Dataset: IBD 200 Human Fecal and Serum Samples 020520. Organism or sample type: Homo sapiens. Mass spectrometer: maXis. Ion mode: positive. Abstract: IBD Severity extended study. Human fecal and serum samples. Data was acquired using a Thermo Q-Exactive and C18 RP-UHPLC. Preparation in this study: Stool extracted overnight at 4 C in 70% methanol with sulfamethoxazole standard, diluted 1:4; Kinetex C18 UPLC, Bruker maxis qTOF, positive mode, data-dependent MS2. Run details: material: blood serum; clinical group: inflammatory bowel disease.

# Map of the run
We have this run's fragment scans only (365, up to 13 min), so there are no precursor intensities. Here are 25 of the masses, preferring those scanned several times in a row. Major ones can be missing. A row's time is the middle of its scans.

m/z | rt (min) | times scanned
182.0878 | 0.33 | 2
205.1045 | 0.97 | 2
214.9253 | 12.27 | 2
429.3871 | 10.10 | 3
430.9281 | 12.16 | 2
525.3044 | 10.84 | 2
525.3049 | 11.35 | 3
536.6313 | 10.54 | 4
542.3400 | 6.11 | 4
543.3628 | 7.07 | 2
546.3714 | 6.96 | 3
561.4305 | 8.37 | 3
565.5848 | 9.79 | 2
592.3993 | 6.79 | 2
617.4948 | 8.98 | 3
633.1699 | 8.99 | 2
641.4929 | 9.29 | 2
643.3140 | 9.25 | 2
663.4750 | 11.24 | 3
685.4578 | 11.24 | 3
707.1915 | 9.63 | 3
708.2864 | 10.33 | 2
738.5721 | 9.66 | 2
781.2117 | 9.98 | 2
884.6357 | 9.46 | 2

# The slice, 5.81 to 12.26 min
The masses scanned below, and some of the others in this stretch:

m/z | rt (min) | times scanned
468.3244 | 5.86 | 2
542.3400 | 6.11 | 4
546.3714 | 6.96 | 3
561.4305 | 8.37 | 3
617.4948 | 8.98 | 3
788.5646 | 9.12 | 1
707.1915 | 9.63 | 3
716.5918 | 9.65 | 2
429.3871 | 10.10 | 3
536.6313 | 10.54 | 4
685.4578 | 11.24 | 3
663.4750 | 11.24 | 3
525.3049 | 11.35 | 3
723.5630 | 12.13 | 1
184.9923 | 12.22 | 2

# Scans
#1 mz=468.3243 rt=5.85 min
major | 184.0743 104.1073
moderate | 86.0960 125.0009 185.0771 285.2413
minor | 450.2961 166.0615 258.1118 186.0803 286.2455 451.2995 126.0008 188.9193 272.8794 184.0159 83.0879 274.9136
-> Best ion formula, uncertain: C23H51NO4PS+. Estimated probability 0.74. Likely class: Organonitrogen compounds.
Structure candidates, most likely first:
  CCCCCCCCCCCCCCCCSCCOP(=O)([O-])OCC[N+](C)(C)C as [M+H]+ (0.18)
  CCCCCCCCCCCCCCCSCCCOP(=O)(O)OCC[N+](C)(C)C as [M+H]+ (0.06)
  other (0.76)
Peak assignments:
  86.0960: C5H12N+
  104.1073: C5H14NO+
  125.0009: C2H6O4P+

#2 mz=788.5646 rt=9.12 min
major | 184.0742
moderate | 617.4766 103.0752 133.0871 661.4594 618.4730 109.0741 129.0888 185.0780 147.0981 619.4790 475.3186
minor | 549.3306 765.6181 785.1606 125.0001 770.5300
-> Best ion formula, uncertain: C44H80NNaO7P+. This ion alone may not settle the call. Estimated probability 0.71.
Peak assignments:
  103.0752: C5H11O2+

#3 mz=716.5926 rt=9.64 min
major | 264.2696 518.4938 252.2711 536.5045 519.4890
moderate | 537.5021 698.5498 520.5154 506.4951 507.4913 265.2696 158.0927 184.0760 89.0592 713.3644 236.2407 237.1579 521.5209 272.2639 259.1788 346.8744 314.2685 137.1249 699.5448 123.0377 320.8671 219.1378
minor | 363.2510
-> Best ion formula, uncertain: C41H83NO6P+. Estimated probability 0.51.
Peak assignments:
  184.0760: C12H10NO+
  219.1378: C14H19O2+
  252.2711: C17H34N+
  264.2696: C18H34N+
  314.2685: C18H36NO3+
  506.4951: C33H64NO2+
  518.4938: C34H64NO2+
  536.5045: C34H66NO3+
  537.5021: C38H65O+

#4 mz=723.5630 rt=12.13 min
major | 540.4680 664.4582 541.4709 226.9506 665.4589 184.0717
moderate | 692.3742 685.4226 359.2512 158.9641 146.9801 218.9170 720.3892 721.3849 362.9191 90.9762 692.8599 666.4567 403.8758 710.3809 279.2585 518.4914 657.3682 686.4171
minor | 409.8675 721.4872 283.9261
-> Tentatively the lipid PC 30:0 (C38H76NO8P, [M+NH4]+).

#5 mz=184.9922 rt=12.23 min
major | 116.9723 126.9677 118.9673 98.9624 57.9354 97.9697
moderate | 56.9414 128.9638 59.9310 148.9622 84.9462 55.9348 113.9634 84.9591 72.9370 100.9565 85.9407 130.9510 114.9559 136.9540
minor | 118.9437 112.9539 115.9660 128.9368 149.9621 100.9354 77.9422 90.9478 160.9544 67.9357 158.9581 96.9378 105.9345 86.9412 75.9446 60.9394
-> Reads as inorganic or metal-containing ion. Estimated probability 0.80.

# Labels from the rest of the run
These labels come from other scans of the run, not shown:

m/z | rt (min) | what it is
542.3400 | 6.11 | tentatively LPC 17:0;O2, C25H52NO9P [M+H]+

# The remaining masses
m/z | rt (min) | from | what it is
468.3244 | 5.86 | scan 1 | tentatively C23H51NO4PS+
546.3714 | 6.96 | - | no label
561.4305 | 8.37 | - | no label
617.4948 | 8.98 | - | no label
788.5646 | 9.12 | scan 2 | tentatively C44H80NNaO7P+
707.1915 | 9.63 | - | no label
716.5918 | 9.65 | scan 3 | tentatively C41H83NO6P+
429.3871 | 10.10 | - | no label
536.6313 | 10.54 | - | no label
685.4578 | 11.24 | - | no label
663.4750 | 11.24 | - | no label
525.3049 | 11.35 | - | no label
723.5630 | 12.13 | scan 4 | tentatively PC 30:0, C38H76NO8P [M+NH4]+
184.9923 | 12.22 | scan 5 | probably an inorganic or metal-containing ion